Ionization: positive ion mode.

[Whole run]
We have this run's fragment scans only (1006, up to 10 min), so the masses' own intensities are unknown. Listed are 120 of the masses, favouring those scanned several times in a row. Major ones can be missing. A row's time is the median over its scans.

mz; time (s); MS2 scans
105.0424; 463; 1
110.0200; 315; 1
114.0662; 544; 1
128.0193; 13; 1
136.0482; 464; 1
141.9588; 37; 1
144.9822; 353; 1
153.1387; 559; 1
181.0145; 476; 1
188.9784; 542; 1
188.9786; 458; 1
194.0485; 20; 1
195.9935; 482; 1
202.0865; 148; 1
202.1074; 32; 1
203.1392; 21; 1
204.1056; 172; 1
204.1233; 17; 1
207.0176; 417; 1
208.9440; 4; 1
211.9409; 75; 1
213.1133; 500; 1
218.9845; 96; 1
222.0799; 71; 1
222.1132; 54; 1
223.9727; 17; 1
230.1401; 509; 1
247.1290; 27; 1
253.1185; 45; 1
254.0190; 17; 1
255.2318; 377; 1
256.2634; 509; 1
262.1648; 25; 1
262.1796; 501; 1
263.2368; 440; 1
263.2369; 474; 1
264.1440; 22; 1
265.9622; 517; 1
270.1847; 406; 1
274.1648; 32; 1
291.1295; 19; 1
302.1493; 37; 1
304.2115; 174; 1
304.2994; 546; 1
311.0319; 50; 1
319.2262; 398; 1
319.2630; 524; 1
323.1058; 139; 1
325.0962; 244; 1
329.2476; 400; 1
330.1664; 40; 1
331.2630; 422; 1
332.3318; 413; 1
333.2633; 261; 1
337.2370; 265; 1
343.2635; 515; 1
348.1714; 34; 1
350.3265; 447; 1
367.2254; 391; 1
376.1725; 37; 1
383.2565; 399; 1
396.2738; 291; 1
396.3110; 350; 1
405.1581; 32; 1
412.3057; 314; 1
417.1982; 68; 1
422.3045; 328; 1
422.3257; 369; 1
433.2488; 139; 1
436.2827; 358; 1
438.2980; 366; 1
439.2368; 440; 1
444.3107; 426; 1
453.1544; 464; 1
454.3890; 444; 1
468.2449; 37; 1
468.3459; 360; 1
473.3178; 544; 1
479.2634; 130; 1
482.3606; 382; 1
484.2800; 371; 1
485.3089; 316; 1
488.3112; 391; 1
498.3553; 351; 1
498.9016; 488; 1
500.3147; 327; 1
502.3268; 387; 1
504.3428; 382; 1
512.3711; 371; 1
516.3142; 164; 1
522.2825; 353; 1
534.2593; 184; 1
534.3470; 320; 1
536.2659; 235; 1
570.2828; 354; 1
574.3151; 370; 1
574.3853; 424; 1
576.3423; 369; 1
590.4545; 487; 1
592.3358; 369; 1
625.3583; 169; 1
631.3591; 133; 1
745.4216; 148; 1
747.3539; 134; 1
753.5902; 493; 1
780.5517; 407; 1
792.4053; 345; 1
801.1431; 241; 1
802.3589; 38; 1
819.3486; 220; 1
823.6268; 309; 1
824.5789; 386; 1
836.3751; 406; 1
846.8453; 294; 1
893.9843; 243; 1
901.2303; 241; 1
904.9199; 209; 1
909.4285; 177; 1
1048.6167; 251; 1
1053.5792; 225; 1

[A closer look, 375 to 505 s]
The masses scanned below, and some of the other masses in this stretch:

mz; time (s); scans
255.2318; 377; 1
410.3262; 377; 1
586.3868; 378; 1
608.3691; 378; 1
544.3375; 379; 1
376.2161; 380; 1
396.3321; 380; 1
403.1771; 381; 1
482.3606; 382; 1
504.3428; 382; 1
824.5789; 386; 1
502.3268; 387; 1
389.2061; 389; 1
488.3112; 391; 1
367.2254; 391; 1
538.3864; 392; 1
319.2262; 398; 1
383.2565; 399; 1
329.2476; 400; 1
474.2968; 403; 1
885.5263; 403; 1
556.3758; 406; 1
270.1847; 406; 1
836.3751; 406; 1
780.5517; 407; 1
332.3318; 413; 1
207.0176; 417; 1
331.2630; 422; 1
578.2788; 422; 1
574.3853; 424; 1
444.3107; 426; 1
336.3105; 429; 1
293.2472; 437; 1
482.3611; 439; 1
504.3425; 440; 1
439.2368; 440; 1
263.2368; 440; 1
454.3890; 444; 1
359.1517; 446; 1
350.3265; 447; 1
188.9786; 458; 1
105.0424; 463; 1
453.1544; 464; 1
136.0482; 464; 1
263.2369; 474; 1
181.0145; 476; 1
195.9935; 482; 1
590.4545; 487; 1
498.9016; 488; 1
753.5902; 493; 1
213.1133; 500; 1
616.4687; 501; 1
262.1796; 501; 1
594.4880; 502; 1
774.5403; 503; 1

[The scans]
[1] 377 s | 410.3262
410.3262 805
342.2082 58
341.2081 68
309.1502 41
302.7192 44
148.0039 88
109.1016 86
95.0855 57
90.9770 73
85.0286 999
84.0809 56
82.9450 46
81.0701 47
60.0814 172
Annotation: A weak lead: CAR 17:2, C24H43NO4, [M+H]+.
Peak formulas, by exact mass:
- m/z 410.3262 C24H44NO4+ (precursor)
- m/z 109.1016 C8H13+
- m/z 95.0855 C7H11+
- m/z 85.0286 C4H5O2+
- m/z 84.0809 C5H10N+
- m/z 81.0701 C6H9+
- m/z 60.0814 C3H10N+

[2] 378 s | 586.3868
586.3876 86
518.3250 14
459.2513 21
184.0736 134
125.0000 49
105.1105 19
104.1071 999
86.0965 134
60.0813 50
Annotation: A weak lead: LPC 23:4, C31H56NO7P, [M+H]+.
Peak formulas, by exact mass:
- m/z 586.3876 C31H57NO7P+ (precursor)
- m/z 184.0736 C5H15NO4P+
- m/z 125.0000 C2H6O4P+
- m/z 104.1071 C5H14NO+
- m/z 86.0965 C5H12N+
- m/z 60.0813 C3H10N+

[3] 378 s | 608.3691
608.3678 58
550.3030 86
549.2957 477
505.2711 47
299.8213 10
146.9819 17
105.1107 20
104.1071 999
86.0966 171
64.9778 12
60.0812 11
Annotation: Comes out with scan 2, and together they fit one molecule, C31H56NO7P, as [M+H]+ there and [M+Na]+ here. A weak lead: LPC 23:4, C31H56NO7P, [M+Na]+. Another ion of the same compound would help confirm this.
Peak formulas, by exact mass:
- m/z 608.3678 C31H56NNaO7P+ (precursor)
- m/z 549.2957 C28H47NaO7P+ loss of C3H9N
- m/z 505.2711 C26H43NaO6P+
- m/z 104.1071 C5H14NO+
- m/z 86.0966 C5H12N+

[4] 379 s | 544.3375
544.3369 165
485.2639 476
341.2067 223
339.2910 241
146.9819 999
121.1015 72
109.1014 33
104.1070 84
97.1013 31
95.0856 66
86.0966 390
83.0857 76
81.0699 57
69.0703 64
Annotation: Likely the lipid LPC 18:1 (C26H52NO7P, [M+Na]+).
Peak formulas, by exact mass:
- m/z 544.3369 C26H52NNaO7P+ (precursor)
- m/z 485.2639 C23H43NaO7P+ loss of C3H9N
- m/z 339.2910 C21H39O3+
- m/z 146.9819 C2H5NaO4P+
- m/z 121.1015 C9H13+
- m/z 104.1070 C5H14NO+
- m/z 95.0856 C7H11+
- m/z 86.0966 C5H12N+
- m/z 83.0857 C6H11+
- m/z 81.0699 C6H9+
- m/z 69.0703 C5H9+

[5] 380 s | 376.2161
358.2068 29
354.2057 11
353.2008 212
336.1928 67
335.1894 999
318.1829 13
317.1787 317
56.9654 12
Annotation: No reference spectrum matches. No formula scored well.

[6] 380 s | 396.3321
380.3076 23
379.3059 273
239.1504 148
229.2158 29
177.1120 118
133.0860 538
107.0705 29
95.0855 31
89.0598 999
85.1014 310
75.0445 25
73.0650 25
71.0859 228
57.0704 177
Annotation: [M+NH4]+ of C20H42O6; a weak lead is 2-[2-[2-[2-(2-decoxyethoxy)ethoxy]ethoxy]ethoxy]ethanol, CCCCCCCCCCOCCOCCOCCOCCOCCO or something close to it. Likely class: Organooxygen compounds.
Peak formulas, by exact mass:
- m/z 379.3059 C20H43O6+ loss of NH3
- m/z 177.1120 C8H17O4+
- m/z 133.0860 C6H13O3+
- m/z 89.0598 C4H9O2+
- m/z 85.1014 C6H13+
- m/z 71.0859 C5H11+
- m/z 57.0704 C4H9+

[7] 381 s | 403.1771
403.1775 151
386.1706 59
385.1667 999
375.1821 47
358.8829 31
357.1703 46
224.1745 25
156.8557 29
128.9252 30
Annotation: Likely iron adduct ion: FeC18H35O6+.

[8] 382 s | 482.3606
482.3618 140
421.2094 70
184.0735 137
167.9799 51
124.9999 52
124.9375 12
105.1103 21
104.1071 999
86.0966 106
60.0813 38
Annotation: LPC O-16:0, C24H52NO6P, [M+H]+ (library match). Belongs to ether lysophosphatidylcholine.
Peak formulas, by exact mass:
- m/z 482.3618 C24H53NO6P+ (precursor)
- m/z 184.0735 C5H15NO4P+
- m/z 124.9999 C2H6O4P+
- m/z 104.1071 C5H14NO+
- m/z 86.0966 C5H12N+
- m/z 60.0813 C3H10N+

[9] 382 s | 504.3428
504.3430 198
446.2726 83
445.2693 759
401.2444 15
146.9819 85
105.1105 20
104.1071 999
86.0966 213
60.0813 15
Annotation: Appears at about the same time as scan 8, and together they fit one molecule, C24H52NO6P, as [M+H]+ there and [M+Na]+ here. A weak lead: LPC O-16:0, C24H52NO6P, [M+Na]+.
Peak formulas, by exact mass:
- m/z 504.3430 C24H52NNaO6P+ (precursor)
- m/z 445.2693 C21H43NaO6P+ loss of C3H9N
- m/z 146.9819 C2H5NaO4P+
- m/z 104.1071 C5H14NO+
- m/z 86.0966 C5H12N+

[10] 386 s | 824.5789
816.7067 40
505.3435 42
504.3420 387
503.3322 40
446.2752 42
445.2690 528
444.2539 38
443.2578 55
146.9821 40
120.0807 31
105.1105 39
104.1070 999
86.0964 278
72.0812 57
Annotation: Ion formula probably C46H83NO9P+. A better scan would help confirm this.
Peak formulas, by exact mass:
- m/z 104.1070 C5H14NO+
- m/z 86.0964 C5H12N+
- m/z 72.0812 C4H10N+

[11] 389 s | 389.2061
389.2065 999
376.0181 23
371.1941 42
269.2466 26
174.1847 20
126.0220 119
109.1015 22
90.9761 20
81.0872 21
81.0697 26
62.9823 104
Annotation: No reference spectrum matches. No formula scored well. By mass alone: 174.1847 C10H24NO+, 109.1015 C8H13+, 81.0697 C6H9+.

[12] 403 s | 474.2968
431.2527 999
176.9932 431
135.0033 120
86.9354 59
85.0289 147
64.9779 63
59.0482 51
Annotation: A weak lead: LPE O-17:1, C22H46NO6P, [M+Na]+.
Peak formulas, by exact mass:
- m/z 431.2527 C20H41NaO6P+ loss of C2H5N
- m/z 176.9932 C3H7NaO5P+
- m/z 85.0289 C4H5O2+

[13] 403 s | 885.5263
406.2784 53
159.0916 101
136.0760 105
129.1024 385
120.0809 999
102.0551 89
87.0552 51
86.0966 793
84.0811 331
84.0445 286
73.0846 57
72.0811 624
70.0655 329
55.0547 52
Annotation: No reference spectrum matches. No formula scored well. By mass alone: 159.0916 C10H11N2+, 136.0760 C8H10NO+, 129.1024 C6H13N2O+, 120.0809 C8H10N+, 102.0551 C4H8NO2+, 87.0552 C3H7N2O+, 86.0966 C5H12N+, 84.0811 C5H10N+, 84.0445 C4H6NO+, 72.0811 C4H10N+, 70.0655 C4H8N+, 55.0547 C4H7+. Often a marker: 120.0809 (phenylalanine immonium), 86.0966 (leucine or isoleucine immonium), 84.0811 (lysine or pipecolate immonium); isomers are possible.

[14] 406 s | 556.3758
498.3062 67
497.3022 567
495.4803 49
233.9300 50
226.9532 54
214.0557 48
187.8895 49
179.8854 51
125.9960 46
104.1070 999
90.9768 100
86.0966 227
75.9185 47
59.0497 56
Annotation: Likely the lipid LPC O-20:2 (C28H56NO6P, [M+Na]+).
Peak formulas, by exact mass:
- m/z 497.3022 C25H47NaO6P+ loss of C3H9N
- m/z 104.1070 C5H14NO+
- m/z 86.0966 C5H12N+
- m/z 59.0497 C3H7O+

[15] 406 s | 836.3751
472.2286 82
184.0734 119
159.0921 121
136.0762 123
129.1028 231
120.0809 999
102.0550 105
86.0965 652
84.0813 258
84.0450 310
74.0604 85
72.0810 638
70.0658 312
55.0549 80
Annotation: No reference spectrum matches. No formula scored well. By mass alone: 159.0921 C10H11N2+, 136.0762 C8H10NO+, 129.1028 C6H13N2O+, 120.0809 C8H10N+, 102.0550 C4H8NO2+, 86.0965 C5H12N+, 84.0813 C5H10N+, 84.0450 C4H6NO+, 74.0604 C3H8NO+, 72.0810 C4H10N+, 70.0658 C4H8N+, 55.0549 C4H7+. Often a marker: 120.0809 (phenylalanine immonium), 84.0813 (lysine or pipecolate immonium), 84.0450 (glutamate or glutamine fragment); isomers are possible.

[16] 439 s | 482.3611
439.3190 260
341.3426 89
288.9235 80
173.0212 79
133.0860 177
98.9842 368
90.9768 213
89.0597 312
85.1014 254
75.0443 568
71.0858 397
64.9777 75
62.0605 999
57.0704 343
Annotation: Likely the lipid LPE O-19:0 (C24H52NO6P, [M+H]+).
Peak formulas, by exact mass:
- m/z 439.3190 C22H48O6P+ loss of C2H5N
- m/z 341.3426 C22H45O2+
- m/z 173.0212 C3H10O6P+
- m/z 98.9842 H4O4P+
- m/z 85.1014 C6H13+
- m/z 75.0443 C3H7O2+
- m/z 71.0858 C5H11+
- m/z 62.0605 C2H8NO+
- m/z 57.0704 C4H9+

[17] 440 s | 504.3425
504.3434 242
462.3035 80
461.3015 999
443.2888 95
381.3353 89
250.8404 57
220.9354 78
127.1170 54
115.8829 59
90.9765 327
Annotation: Elutes with scan 16, and the two masses fit one molecule, C24H52NO6P, as [M+H]+ there and [M+Na]+ here. Likely the lipid LPE O-19:0 (C24H52NO6P, [M+Na]+). Another ion of the same compound would help confirm this.
Peak formulas, by exact mass:
- m/z 504.3434 C24H52NNaO6P+ (precursor)
- m/z 461.3015 C22H47NaO6P+ loss of C2H5N
- m/z 443.2888 C22H45NaO5P+ loss of C2H7NO
- m/z 381.3353 C22H46NaO3+

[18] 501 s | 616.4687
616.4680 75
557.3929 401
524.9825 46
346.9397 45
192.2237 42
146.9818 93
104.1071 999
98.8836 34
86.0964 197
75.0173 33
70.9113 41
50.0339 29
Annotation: A weak lead: LPC O-24:0, C32H68NO6P, [M+Na]+.
Peak formulas, by exact mass:
- m/z 616.4680 C32H68NNaO6P+ (precursor)
- m/z 557.3929 C29H59NaO6P+ loss of C3H9N
- m/z 146.9818 C2H5NaO4P+
- m/z 104.1071 C5H14NO+
- m/z 86.0964 C5H12N+

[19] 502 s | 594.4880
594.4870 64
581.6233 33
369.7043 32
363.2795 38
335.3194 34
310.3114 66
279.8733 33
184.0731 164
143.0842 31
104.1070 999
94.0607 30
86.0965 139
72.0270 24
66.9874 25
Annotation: Comes out with scan 18, and together they fit one molecule, C32H68NO6P, as [M+Na]+ there and [M+H]+ here. So this ion is probably C32H69NO6P+.
Peak formulas, by exact mass:
- m/z 594.4870 C32H69NO6P+ (precursor)
- m/z 310.3114 C20H40NO+
- m/z 184.0731 C5H15NO4P+
- m/z 104.1070 C5H14NO+
- m/z 86.0965 C5H12N+

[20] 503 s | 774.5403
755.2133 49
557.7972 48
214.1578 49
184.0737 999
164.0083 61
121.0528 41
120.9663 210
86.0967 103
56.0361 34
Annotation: Ion formula probably C43H78NNaO7P+. Likely class: Glycerophospholipids. Another ion of the same compound would help confirm this.
Peak formulas, by exact mass:
- m/z 214.1578 C13H21NNa+
- m/z 164.0083 C2H8NNaO4P+
- m/z 86.0967 C5H12N+

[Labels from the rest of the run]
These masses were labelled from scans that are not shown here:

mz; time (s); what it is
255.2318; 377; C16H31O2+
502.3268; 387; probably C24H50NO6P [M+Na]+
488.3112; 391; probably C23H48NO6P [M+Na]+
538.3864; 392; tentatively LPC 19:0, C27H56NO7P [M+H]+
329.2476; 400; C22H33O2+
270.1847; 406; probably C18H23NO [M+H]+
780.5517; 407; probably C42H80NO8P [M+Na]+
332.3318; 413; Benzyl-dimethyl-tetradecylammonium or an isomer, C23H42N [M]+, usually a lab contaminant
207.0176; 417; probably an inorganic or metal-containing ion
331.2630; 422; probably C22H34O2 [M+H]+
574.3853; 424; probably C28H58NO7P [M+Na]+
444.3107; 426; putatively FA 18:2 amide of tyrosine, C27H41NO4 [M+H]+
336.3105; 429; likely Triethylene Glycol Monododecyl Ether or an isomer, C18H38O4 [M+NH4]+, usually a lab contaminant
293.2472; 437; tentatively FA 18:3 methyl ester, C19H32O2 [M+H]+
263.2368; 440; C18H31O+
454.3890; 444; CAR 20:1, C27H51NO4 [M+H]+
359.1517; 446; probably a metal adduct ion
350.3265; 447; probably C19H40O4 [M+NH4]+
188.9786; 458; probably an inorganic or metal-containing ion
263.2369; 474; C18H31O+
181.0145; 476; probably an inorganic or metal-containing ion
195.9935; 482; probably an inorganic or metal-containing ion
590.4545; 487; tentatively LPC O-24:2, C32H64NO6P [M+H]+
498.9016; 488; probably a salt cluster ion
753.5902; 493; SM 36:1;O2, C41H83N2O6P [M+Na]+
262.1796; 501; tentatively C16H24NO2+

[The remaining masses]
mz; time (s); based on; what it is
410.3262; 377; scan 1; tentatively CAR 17:2, C24H43NO4 [M+H]+
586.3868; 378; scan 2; tentatively LPC 23:4, C31H56NO7P [M+H]+
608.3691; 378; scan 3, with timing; probably [M+Na]+ of the molecule that gives 586.3868 (tentatively LPC 23:4)
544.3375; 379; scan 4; likely LPC 18:1, C26H52NO7P [M+Na]+
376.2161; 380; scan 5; no label
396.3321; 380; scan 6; tentatively 2-[2-[2-[2-(2-decoxyethoxy)ethoxy]ethoxy]ethoxy]ethanol or an isomer, C20H42O6 [M+NH4]+, usually a lab contaminant
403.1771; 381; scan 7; probably an iron adduct ion
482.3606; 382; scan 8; putatively LPC O-16:0, C24H52NO6P [M+H]+
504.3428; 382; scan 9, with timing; probably [M+Na]+ of the molecule that gives 482.3606 (putatively LPC O-16:0)
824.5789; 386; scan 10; tentatively C46H83NO9P+
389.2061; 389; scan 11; no label
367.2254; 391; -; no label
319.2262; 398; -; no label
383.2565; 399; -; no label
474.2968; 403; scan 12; tentatively LPE O-17:1, C22H46NO6P [M+Na]+
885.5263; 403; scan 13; no label
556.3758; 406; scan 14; likely LPC O-20:2, C28H56NO6P [M+Na]+
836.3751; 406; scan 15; no label
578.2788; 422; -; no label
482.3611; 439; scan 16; likely LPE O-19:0, C24H52NO6P [M+H]+
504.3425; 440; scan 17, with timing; probably [M+Na]+ of the molecule that gives 482.3611 (likely LPE O-19:0)
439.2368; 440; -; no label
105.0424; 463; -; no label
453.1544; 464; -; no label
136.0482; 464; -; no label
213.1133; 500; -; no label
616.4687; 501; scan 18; tentatively LPC O-24:0, C32H68NO6P [M+Na]+
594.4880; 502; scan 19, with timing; probably [M+H]+ of the molecule that gives 616.4687 (tentatively LPC O-24:0)
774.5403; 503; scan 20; tentatively C43H78NNaO7P+

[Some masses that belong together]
- At 378 s, 2 masses probably come from one molecule, tentatively LPC 23:4 (C31H56NO7P): 586.3868 [M+H]+ and 608.3691 [M+Na]+.
- At 382 s, 2 masses probably come from one molecule, putatively LPC O-16:0 (C24H52NO6P): 482.3606 [M+H]+ and 504.3428 [M+Na]+.
- At 439 s, 2 masses probably come from one molecule, likely LPE O-19:0 (C24H52NO6P): 482.3611 [M+H]+ and 504.3425 [M+Na]+.
- At 501 s, 2 masses probably come from one molecule, tentatively LPC O-24:0 (C32H68NO6P): 616.4687 [M+Na]+ and 594.4880 [M+H]+.